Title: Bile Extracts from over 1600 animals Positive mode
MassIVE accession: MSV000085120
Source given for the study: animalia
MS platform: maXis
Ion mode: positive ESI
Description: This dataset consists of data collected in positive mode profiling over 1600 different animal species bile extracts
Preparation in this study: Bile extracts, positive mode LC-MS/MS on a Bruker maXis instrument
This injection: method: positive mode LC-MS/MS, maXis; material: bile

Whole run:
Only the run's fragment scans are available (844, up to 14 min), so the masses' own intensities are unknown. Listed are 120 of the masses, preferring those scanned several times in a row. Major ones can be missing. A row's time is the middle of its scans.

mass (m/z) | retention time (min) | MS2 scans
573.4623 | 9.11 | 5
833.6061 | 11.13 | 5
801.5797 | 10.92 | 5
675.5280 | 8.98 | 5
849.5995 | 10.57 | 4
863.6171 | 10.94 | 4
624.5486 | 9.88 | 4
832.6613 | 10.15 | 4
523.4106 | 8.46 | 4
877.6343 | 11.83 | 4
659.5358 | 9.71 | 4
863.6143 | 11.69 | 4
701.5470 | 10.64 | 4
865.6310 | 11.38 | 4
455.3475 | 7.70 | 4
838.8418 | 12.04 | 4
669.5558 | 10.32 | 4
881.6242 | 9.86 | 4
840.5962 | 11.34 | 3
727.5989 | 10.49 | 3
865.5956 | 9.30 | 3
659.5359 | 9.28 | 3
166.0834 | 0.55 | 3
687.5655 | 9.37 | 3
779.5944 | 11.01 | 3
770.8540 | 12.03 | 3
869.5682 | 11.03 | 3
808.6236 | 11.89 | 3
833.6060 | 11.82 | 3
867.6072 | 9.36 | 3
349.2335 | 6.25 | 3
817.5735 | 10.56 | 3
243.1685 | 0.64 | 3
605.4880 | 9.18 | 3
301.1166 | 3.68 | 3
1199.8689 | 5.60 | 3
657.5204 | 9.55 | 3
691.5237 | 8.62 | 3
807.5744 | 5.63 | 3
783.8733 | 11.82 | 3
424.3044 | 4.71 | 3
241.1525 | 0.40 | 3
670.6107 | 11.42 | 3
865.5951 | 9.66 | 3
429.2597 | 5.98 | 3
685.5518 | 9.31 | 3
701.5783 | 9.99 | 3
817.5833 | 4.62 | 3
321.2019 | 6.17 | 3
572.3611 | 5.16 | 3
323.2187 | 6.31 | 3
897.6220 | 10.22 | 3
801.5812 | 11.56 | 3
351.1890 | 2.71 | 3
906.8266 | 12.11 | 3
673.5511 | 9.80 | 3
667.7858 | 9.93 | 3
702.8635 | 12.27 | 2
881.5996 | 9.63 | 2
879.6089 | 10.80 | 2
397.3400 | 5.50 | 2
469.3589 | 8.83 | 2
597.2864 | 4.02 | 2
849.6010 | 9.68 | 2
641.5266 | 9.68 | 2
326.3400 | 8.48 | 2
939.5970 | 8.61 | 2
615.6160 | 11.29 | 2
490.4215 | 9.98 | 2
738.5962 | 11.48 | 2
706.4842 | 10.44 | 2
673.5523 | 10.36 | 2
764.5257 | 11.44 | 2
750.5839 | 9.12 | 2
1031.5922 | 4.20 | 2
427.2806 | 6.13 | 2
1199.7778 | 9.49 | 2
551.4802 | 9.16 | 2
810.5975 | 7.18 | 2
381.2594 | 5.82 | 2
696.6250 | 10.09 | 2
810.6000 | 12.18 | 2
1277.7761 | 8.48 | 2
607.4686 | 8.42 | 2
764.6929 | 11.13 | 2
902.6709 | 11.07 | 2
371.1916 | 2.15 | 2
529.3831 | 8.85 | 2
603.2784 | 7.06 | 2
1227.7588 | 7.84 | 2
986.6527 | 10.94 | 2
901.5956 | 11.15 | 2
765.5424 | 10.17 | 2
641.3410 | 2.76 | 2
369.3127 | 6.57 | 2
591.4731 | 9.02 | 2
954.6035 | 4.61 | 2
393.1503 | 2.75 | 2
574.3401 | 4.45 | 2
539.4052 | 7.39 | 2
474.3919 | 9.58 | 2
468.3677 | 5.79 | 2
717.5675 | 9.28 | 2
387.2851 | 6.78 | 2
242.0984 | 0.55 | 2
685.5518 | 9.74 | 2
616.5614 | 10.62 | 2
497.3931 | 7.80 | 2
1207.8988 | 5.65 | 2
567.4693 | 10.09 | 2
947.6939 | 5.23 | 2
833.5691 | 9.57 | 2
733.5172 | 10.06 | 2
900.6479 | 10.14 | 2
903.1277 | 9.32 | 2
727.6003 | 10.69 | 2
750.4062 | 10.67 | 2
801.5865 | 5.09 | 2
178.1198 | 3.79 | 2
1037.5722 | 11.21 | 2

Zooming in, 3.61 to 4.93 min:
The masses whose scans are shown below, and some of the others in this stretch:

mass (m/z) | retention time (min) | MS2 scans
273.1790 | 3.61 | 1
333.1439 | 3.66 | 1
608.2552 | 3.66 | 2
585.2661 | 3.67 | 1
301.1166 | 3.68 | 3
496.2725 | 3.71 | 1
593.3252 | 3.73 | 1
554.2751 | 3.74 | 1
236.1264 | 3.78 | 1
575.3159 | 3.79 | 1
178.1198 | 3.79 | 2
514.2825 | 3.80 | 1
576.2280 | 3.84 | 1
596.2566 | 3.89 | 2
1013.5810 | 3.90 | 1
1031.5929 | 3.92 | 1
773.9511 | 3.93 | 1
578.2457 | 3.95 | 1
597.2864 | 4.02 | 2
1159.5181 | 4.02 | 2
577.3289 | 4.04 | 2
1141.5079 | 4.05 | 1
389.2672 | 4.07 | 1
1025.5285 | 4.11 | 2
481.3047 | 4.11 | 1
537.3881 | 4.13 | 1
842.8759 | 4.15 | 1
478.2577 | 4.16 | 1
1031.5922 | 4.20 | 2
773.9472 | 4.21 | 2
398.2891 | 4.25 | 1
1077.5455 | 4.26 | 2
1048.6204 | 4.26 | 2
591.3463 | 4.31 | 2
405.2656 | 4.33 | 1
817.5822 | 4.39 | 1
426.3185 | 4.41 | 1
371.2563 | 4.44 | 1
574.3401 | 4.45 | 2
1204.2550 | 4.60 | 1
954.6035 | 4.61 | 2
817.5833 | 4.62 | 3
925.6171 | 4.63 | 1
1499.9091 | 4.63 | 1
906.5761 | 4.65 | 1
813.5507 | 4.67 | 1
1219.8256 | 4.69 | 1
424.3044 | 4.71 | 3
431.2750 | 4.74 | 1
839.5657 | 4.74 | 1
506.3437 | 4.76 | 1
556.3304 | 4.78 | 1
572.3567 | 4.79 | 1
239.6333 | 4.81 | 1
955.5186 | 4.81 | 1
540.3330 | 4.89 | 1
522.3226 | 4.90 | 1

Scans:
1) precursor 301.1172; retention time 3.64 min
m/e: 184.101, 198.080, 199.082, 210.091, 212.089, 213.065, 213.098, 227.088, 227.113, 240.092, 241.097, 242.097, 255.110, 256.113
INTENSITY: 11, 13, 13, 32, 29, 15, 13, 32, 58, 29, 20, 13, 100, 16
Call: Likely formula C16H16N2O4 ([M+H]+, ion C16H17N2O4+).

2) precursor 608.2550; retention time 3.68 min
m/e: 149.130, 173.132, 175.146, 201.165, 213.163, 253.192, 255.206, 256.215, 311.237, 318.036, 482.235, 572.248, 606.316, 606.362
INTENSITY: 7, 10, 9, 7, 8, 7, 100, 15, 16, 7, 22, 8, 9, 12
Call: C34H32F2N7O2+ fits the precursor's mass; [M+H]+ of C34H31F2N7O2. Structure not assigned.
Peak formulas, by exact mass:
- 175.146 C13H19+
- 201.165 C12H22FO+
- 572.248 C34H31FN7O+

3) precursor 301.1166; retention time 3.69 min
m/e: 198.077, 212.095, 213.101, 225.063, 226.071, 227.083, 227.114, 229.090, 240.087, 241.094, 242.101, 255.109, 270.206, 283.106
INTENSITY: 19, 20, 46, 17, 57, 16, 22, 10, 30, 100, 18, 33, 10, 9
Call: Likely formula C16H16N2O4 ([M+H]+, ion C16H17N2O4+). This scan alone may not settle the call. Estimated probability 0.90.
Peak formulas, by exact mass:
- 213.101 C13H13N2O+
- 225.063 C13H9N2O2+
- 241.094 C14H13N2O2+
- 255.109 C15H15N2O2+
- 283.106 C16H15N2O3+

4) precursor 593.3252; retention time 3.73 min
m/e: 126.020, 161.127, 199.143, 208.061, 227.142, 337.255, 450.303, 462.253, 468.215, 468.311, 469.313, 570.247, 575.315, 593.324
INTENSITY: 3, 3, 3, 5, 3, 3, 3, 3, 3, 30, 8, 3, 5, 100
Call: Formula candidates: C31H49N2O7S+, score 0.31.

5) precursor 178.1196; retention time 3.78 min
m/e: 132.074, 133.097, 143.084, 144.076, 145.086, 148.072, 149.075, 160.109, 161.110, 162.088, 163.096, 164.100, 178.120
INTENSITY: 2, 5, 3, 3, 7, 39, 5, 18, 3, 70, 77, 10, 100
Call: Formula candidates: C9H17NNaO+, score 0.08.

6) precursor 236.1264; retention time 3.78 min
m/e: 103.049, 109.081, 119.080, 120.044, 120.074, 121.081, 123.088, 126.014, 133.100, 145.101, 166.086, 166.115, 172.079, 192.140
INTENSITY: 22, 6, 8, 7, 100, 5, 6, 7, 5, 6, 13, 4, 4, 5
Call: Likely formula C13H17NO3 ([M+H]+, ion C13H18NO3+). Some main peaks are unassigned, so the spectrum may be mixed.

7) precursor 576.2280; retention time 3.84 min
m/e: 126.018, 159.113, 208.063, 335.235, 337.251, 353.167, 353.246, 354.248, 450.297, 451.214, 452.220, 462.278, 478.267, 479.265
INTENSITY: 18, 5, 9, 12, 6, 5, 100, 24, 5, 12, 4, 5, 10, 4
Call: Ion formula C26H42NO9S2+; adduct and structure open. Estimated probability 0.96.
Peak formulas, by exact mass:
- 126.018 C5H4NO3+
- 208.063 C7H14NO4S+
- 452.220 C23H34NO8+

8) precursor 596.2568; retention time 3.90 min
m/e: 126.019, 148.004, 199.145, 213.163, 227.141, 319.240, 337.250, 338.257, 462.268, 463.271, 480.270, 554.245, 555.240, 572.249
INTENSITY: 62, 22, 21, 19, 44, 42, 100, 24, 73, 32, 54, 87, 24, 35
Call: [M+H]+ of C26H45NO10S2; a weak lead is 3-Sulfocholyltaurine, CC(CCC(=O)NCCS(=O)(=O)O)C1CCC2C3C(O)CC4CC(OS(=O)(=O)O)CCC4(C)C3CC(O)C12C or something close to it. Estimated probability 0.51.
Possible structures for C26H45NO10S2 [M+H]+ (probability):
- 3-Sulfocholyltaurine, CC(CCC(=O)NCCS(=O)(=O)O)C1CCC2C3C(O)CC4CC(OS(=O)(=O)O)CCC4(C)C3CC(O)C12C: 0.19
- not listed: 0.81
Peak formulas, by exact mass:
- 126.019 C2H8NO3S+
- 148.004 C4H6NO3S+
- 213.163 C16H21+
- 227.141 C16H19O+
- 337.250 C24H33O+

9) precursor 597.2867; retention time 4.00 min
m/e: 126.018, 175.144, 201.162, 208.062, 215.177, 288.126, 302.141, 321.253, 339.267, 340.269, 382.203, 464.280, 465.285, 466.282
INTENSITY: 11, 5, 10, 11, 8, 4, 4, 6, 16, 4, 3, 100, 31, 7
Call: Likely Taurochenodeoxycholic acid 3-sulfate, CC(CCC(=O)NCCS(=O)(=O)O)C1CCC2C3C(O)CC4CC(OS(=O)(=O)O)CCC4(C)C3CCC12C or a close isomer (C26H45NO9S2, [M+NH4]+). Estimated probability 0.88. Class: Steroids and steroid derivatives.
Possible structures for C26H45NO9S2 [M+NH4]+ (probability):
- Taurochenodeoxycholic acid 3-sulfate, CC(CCC(=O)NCCS(=O)(=O)O)C1CCC2C3C(O)CC4CC(OS(=O)(=O)O)CCC4(C)C3CCC12C: 0.37
- Taurochenodeoxycholic acid 7-sulfate, CC(CCC(=O)NCCS(=O)(=O)O)C1CCC2C3C(OS(=O)(=O)O)CC4CC(O)CCC4(C)C3CCC12C: 0.12
- taurodeoxycholic acid 3-sulfate, CC(CCC(=O)NCCS(=O)(=O)O)C1CCC2C3CCC4CC(OS(=O)(=O)O)CCC4(C)C3CC(O)C12C: 0.09
- not listed: 0.42
Peak formulas, by exact mass:
- 126.018 C5H4NO3+
- 175.144 C8H19N2O2+
- 201.162 C15H21+
- 208.062 C7H14NO4S+
- 215.177 C16H23+

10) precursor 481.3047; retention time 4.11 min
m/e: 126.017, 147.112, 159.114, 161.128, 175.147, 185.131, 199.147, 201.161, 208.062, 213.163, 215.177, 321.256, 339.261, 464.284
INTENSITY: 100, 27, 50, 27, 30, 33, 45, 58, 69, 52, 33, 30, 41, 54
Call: Fragments with one fitting formula: 126.017 C5H4NO3+. Formula candidates: C29H41N2O4+, score 0.16.

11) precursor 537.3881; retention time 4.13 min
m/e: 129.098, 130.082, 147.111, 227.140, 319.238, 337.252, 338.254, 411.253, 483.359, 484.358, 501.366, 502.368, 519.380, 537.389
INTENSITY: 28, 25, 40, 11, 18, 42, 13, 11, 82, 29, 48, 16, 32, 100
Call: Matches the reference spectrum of Lys-CA. Formula C30H52N2O6, ion [M+H]+, structure CC(CCC(=O)NC(CCCCN)C(=O)O)C1CCC2C3C(O)CC4CC(O)CCC4(C)C3CC(O)C12C.
Peak formulas, by exact mass:
- 147.111 C6H15N2O2+
- 227.140 C16H19O+
- 319.238 C19H31N2O2+
- 484.358 C27H50NO6+
- 501.366 C30H49N2O4+
- 537.389 C30H53N2O6+ precursor

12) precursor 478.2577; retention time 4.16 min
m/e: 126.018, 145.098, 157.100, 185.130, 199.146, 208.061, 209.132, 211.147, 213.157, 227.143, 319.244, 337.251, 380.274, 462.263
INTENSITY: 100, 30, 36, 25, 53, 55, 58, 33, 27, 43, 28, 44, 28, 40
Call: [M+H-2H2O]+ of C26H43NO7S; a weak lead is CC(CCC(=O)NCCS(=O)(=O)O)C1CCC2C3C(O)CC4CC(=O)CCC4(C)C3CC(O)C12C or something close to it. Estimated probability 0.56.
Peak formulas, by exact mass:
- 126.018 C5H4NO3+
- 157.100 C12H13+
- 185.130 C14H17+
- 199.146 C15H19+
- 208.061 C7H14NO4S+
- 209.132 C16H17+
- 211.147 C16H19+
- 227.143 C13H23OS+
- 380.274 C22H38NO4+

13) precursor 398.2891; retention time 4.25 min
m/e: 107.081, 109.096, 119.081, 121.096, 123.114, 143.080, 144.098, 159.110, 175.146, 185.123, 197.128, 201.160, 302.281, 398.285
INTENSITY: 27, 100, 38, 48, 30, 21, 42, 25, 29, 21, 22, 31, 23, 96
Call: Ion formula probably C22H40NO5+. Some main peaks are unassigned, so the spectrum may be mixed.

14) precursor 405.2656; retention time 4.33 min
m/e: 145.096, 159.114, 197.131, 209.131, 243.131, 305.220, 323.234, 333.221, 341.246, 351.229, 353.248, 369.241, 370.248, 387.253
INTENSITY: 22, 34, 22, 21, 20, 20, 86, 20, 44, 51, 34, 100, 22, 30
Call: [M+H]+ of C24H36O5. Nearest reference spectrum 3a-7,12-diketo-cholanic-acid, CC(CCC(=O)O)C1CCC2C3C(=O)CC4CC(O)CCC4(C)C3CC(=O)C12C; the fit is partial, so an isomer is as likely.
Peak formulas, by exact mass:
- 159.114 C12H15+
- 197.131 C15H17+
- 209.131 C16H17+
- 323.234 C23H31O+
- 333.221 C24H29O+
- 341.246 C23H33O2+
- 351.229 C24H31O2+
- 369.241 C24H33O3+

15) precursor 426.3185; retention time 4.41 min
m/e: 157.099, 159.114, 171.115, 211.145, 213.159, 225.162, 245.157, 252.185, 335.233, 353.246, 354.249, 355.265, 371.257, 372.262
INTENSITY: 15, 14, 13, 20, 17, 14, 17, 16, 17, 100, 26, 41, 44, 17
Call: Ion formula C24H44NO5+; adduct and structure open. This scan alone may not settle the call. Some main peaks are unassigned, so the spectrum may be mixed.

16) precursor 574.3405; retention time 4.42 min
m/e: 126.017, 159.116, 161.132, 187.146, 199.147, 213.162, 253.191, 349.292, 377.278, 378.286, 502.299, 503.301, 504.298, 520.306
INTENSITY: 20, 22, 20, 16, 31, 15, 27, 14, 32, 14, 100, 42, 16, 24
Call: Likely formula C29H51NO8S ([M+H]+, ion C29H52NO8S+). Estimated probability 0.91.
Peak formulas, by exact mass:
- 126.017 C5H4NO3+
- 159.116 C12H15+
- 161.132 C12H17+
- 187.146 C14H19+
- 199.147 C15H19+
- 213.162 C16H21+
- 253.191 C19H25+
- 377.278 C27H37O+
- 504.298 C25H46NO7S+
- 520.306 C29H46NO5S+

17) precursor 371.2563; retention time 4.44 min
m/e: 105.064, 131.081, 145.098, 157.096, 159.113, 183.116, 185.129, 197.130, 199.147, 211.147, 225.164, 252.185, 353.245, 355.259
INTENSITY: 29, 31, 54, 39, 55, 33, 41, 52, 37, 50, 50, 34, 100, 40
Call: Ion formula C24H35O3+; adduct and structure open. This scan alone may not settle the call.

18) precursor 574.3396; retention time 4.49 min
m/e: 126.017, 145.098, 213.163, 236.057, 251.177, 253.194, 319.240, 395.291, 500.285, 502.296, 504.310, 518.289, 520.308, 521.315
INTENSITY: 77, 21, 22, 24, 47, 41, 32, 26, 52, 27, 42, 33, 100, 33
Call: Likely CC(CCC(O)C(C)C(=O)NCCS(=O)(=O)O)C1CCC2C3C(O)CC4CC(O)CCC4(C)C3CC(O)C12C or a close isomer (C29H51NO8S, [M+H]+). Estimated probability 0.75. Class: Steroids and steroid derivatives.
Possible structures for C29H51NO8S [M+H]+ (probability):
- CC(CCC(O)C(C)C(=O)NCCS(=O)(=O)O)C1CCC2C3C(O)CC4CC(O)CCC4(C)C3CC(O)C12C: 0.15
- not listed: 0.85
Peak formulas, by exact mass:
- 126.017 C5H4NO3+
- 213.163 C16H21+
- 236.057 C8H14NO5S+
- 251.177 C19H23+
- 319.240 C21H35S+
- 502.296 C29H44NO4S+
- 520.308 C29H46NO5S+

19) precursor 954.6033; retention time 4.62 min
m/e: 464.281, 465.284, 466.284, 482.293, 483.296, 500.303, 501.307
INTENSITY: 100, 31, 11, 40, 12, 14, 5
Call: Ion formula probably C52H86N2NaO12+. The selected precursor is its M+1 isotope peak. Estimated probability 0.66.

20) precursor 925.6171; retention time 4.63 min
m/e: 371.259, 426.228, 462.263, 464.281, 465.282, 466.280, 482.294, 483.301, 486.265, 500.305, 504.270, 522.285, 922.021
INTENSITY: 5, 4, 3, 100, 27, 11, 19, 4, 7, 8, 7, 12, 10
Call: Tentatively the lipid PI 42:4 (C51H91O13P, [M+H-H2O]+). Estimated probability 0.59.

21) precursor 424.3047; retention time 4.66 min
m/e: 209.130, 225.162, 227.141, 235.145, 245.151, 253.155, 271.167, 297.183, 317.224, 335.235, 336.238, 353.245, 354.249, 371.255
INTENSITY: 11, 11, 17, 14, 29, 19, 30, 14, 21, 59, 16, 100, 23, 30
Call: Tentatively 7-Ketodeoxycholic acid, CC(CCC(=O)O)C1CCC2C3C(=O)CC4CC(O)CCC4(C)C3CC(O)C12C (C24H38O5, [M+NH4]+). Estimated probability 0.66.
Possible structures for C24H38O5 [M+NH4]+ (probability):
- 7-Ketodeoxycholic acid, CC(CCC(=O)O)C1CCC2C3C(=O)CC4CC(O)CCC4(C)C3CC(O)C12C: 0.66
- not listed: 0.34
Peak formulas, by exact mass:
- 209.130 C16H17+
- 225.162 C17H21+
- 227.141 C16H19O+
- 335.235 C24H31O+
- 353.245 C24H33O2+
- 371.255 C24H35O3+

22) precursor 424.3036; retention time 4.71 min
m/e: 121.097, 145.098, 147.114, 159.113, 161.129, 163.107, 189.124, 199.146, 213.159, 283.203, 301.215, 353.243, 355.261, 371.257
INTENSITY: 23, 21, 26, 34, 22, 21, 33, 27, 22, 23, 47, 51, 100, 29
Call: Ion formula C24H42NO5+; adduct and structure open. This scan alone may not settle the call. Some main peaks are unassigned, so the spectrum may be mixed.

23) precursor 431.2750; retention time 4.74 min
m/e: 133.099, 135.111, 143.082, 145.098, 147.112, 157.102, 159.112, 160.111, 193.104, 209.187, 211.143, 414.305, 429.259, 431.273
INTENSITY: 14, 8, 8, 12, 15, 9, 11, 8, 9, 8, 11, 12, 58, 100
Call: Ion formula probably C24H40NaO5+. This scan alone may not settle the call.

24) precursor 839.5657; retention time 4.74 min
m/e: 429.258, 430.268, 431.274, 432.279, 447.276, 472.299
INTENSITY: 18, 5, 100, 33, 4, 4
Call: Ion formula C48H80NaO10+; adduct and structure open. Estimated probability 1.00. Class: Steroids and steroid derivatives.

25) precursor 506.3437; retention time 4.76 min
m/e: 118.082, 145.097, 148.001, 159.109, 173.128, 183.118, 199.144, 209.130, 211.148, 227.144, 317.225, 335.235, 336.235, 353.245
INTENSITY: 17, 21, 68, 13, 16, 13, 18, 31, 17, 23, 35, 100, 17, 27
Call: Ion formula probably C29H48NO6+. This scan alone may not settle the call. Some main peaks are unassigned, so the spectrum may be mixed.

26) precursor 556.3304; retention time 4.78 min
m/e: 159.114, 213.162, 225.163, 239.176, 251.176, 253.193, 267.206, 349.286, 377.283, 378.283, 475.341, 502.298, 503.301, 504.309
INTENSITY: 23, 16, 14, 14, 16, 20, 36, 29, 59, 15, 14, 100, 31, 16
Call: Likely formula C29H49NO7S ([M+H]+, ion C29H50NO7S+). Estimated probability 0.75.
Possible structures for C29H49NO7S [M+H]+ (probability):
- CC(=CCCC(C)C1CCC2C3C(O)CC4CC(O)CCC4(C)C3CC(O)C12C)C(=O)NCCS(=O)(=O)O (in silico): 0.12
- not listed: 0.88
Peak formulas, by exact mass:
- 213.162 C16H21+
- 225.163 C17H21+
- 239.176 C18H23+
- 251.176 C19H23+
- 253.193 C19H25+
- 475.341 C29H47O5+
- 502.298 C29H44NO4S+

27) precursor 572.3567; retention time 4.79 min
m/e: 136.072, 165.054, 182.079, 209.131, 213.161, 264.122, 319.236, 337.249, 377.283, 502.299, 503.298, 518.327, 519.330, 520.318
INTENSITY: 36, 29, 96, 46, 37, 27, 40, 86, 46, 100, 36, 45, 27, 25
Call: Ion formula C33H50NO7+; adduct and structure open. Estimated probability 1.00.
Peak formulas, by exact mass:
- 165.054 C9H9O3+
- 182.079 C9H12NO3+
- 209.131 C16H17+
- 213.161 C16H21+
- 264.122 C14H18NO4+
- 337.249 C24H33O+
- 503.298 C29H43O7+

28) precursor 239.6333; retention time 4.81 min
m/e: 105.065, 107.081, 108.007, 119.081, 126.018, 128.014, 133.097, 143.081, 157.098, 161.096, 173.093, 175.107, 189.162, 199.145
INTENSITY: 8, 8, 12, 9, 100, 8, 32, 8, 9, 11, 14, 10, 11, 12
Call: No annotation.

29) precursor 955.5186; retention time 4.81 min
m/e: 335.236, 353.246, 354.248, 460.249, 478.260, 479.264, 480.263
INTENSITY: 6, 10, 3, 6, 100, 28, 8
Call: Likely formula C26H39NO5S ([2M+H]+, ion C52H79N2O10S2+). This ion alone may not settle the call. Estimated probability 0.75.

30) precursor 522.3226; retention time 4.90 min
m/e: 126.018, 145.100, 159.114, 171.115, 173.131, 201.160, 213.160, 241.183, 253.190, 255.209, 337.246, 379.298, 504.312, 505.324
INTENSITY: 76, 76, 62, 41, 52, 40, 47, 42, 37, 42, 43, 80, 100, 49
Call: Ion formula C29H48NO5S+; adduct and structure open. Estimated probability 0.93.
Possible structures for C29H51NO7S [M+H-2H2O]+ (probability):
- CC(CCCC(C)C1CCC2C3C(O)CC4CC(O)CC(O)C4(C)C3CCC12C)C(=O)NCCS(=O)(=O)O: 0.07
- CC(CCCC(C)C1CCC2C3C(O)CC4CC(O)CCC4(C)C3CC(O)C12C)C(=O)NCCS(=O)(=O)O: 0.04
- not listed: 0.89
Peak formulas, by exact mass:
- 126.018 C5H4NO3+
- 145.100 C11H13+
- 159.114 C12H15+
- 171.115 C13H15+
- 173.131 C13H17+
- 201.160 C15H21+
- 255.209 C19H27+
- 504.312 C29H46NO4S+

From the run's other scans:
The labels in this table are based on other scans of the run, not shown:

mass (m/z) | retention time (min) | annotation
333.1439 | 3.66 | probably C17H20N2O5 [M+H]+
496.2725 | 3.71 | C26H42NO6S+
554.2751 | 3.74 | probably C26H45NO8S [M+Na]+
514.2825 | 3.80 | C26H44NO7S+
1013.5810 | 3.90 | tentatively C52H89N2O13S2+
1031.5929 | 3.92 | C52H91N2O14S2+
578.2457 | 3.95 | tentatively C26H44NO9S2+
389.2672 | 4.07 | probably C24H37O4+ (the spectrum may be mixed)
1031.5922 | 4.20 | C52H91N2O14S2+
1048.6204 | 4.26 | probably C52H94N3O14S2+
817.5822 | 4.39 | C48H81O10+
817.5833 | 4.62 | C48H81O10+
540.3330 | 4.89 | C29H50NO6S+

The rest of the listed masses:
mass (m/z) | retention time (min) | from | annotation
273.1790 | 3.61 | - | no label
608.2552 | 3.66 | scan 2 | probably C34H31F2N7O2 [M+H]+
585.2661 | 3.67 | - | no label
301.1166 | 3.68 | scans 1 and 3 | probably C16H16N2O4 [M+H]+
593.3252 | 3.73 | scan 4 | no label
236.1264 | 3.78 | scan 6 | probably C13H17NO3 [M+H]+ (the spectrum may be mixed)
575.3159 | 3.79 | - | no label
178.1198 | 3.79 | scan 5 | no label
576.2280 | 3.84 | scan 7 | C26H42NO9S2+
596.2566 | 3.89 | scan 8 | tentatively 3-Sulfocholyltaurine or an isomer, C26H45NO10S2 [M+H]+
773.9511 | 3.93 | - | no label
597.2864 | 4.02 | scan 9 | likely Taurochenodeoxycholic acid 3-sulfate or an isomer, C26H45NO9S2 [M+NH4]+
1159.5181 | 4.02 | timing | putatively CC(CCC(=O)NCCS(=O)(=O)O)C1CCC2C3CCC4CC(OS(=O)(=O)O)CCC4(C)C3CC(O)C12C, C26H45NO9S2 [2M+H]+, though it may just be [2M+H]+ of the molecule that gives 597.2864 (likely Taurochenodeoxycholic acid 3-sulfate or an isomer)
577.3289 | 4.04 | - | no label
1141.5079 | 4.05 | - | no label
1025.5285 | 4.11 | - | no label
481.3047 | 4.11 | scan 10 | no label
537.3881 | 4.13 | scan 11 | putatively Lys-CA, C30H52N2O6 [M+H]+
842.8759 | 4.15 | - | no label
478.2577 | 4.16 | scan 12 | tentatively CC(CCC(=O)NCCS(=O)(=O)O)C1CCC2C3C(O)CC4CC(=O)CCC4(C)C3CC(O)C12C or an isomer, C26H43NO7S [M+H-2H2O]+
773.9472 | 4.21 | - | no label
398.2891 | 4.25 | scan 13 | tentatively C22H40NO5+ (the spectrum may be mixed)
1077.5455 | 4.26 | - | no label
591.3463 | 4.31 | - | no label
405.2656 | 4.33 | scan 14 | tentatively 3a-7,12-diketo-cholanic-acid or an isomer, C24H36O5 [M+H]+
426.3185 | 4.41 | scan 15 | probably C24H44NO5+ (the spectrum may be mixed)
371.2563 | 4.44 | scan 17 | probably C24H35O3+
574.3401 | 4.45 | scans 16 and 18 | likely CC(CCC(O)C(C)C(=O)NCCS(=O)(=O)O)C1CCC2C3C(O)CC4CC(O)CCC4(C)C3CC(O)C12C or an isomer, C29H51NO8S [M+H]+
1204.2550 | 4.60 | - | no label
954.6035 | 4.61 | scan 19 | perhaps an isotope peak of C52H86N2NaO12+
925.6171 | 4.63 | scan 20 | tentatively PI 42:4, C51H91O13P [M+H-H2O]+
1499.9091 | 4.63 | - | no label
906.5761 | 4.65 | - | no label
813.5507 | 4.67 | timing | probably [2M+H]+ of the molecule that gives 424.3044 (tentatively 7-Ketodeoxycholic acid)
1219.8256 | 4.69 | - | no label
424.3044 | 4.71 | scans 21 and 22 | tentatively 7-Ketodeoxycholic acid, C24H38O5 [M+NH4]+
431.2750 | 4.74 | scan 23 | tentatively C24H40NaO5+
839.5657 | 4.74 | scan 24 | C48H80NaO10+
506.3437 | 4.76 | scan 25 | tentatively C29H48NO6+ (the spectrum may be mixed)
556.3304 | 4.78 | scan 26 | probably C29H49NO7S [M+H]+
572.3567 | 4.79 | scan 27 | C33H50NO7+
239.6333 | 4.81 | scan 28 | no label
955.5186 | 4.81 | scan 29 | probably C26H39NO5S [2M+H]+
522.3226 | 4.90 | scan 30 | C29H48NO5S+

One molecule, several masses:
- At 4.71 min, 2 masses probably come from one molecule, tentatively 7-Ketodeoxycholic acid (C24H38O5): 424.3044 [M+NH4]+ and 813.5507 [2M+H]+.